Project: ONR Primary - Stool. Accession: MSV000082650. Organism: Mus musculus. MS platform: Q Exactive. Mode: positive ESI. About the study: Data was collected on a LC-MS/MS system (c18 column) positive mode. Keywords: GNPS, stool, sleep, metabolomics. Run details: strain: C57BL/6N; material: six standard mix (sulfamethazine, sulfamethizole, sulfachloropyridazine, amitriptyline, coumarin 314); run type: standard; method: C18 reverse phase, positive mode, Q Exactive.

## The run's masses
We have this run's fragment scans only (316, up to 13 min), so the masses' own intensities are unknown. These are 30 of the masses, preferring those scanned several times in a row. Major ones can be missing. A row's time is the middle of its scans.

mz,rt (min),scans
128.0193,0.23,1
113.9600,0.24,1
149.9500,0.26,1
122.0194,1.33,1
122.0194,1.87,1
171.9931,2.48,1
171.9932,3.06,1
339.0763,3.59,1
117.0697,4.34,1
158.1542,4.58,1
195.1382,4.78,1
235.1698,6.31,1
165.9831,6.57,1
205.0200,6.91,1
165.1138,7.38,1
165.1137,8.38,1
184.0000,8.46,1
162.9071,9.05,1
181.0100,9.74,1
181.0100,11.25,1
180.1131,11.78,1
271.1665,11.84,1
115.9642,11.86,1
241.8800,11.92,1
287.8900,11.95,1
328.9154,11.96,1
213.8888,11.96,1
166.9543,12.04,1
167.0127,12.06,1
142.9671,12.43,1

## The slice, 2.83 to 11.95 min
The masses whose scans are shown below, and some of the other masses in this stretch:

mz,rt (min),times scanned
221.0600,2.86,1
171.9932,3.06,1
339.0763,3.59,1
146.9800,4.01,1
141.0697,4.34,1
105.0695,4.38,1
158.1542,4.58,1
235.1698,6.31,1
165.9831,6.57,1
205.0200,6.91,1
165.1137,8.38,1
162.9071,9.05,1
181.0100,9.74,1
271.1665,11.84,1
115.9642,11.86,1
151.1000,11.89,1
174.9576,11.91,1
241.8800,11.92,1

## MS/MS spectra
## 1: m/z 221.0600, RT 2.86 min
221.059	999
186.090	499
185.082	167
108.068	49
Likely formula C10H9ClN4 ([M+H]+, ion C10H10ClN4+).
Ranked candidates for C10H9ClN4 [M+H]+: 4-N-(6-chloropyridazin-3-yl)benzene-1,4-diamine, Nc1ccc(Nc2ccc(Cl)nn2)cc1 (22%) | Nc1ccc(Nc2nccc(Cl)n2)cc1 (in silico) (3%) | not listed (75%)
Peak assignments: 185.082 = C10H9N4+ (loss of HCl) | 186.090 = C10H10N4+• | 221.059 = C10H10ClN4+ (precursor)

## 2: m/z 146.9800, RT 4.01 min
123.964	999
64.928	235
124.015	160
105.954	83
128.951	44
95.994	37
Likely inorganic or metal-containing ion.

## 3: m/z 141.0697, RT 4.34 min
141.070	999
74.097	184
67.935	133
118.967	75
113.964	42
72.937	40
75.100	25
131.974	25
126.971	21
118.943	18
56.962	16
Ion formula C11H9+; adduct and structure open. A better scan would help confirm this.

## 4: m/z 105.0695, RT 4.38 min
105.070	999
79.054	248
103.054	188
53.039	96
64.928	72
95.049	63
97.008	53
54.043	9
Ion formula C8H9+; adduct and structure open.

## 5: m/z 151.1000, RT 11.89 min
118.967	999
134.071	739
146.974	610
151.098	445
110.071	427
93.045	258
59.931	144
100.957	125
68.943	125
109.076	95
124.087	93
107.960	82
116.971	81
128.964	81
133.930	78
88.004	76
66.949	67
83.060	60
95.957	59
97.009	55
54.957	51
Unassigned.

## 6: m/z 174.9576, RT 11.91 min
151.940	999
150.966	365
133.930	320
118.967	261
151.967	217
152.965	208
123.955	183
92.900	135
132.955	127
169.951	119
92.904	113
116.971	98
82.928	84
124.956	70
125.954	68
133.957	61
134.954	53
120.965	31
Likely inorganic or metal-containing ion.

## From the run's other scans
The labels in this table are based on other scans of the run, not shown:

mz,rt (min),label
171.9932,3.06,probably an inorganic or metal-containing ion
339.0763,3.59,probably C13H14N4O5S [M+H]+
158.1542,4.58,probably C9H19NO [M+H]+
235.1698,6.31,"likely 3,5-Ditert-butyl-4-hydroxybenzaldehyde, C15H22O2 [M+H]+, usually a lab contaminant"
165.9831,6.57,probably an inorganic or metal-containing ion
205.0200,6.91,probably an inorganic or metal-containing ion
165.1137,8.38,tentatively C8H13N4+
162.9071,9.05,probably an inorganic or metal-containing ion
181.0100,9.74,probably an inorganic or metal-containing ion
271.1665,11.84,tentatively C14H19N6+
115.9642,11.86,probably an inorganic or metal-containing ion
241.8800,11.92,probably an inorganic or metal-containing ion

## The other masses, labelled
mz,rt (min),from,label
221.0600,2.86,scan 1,probably C10H9ClN4 [M+H]+
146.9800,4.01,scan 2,probably an inorganic or metal-containing ion
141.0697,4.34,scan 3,probably C11H9+
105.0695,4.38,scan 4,probably C8H9+
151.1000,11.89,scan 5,unknown
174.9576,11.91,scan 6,probably an inorganic or metal-containing ion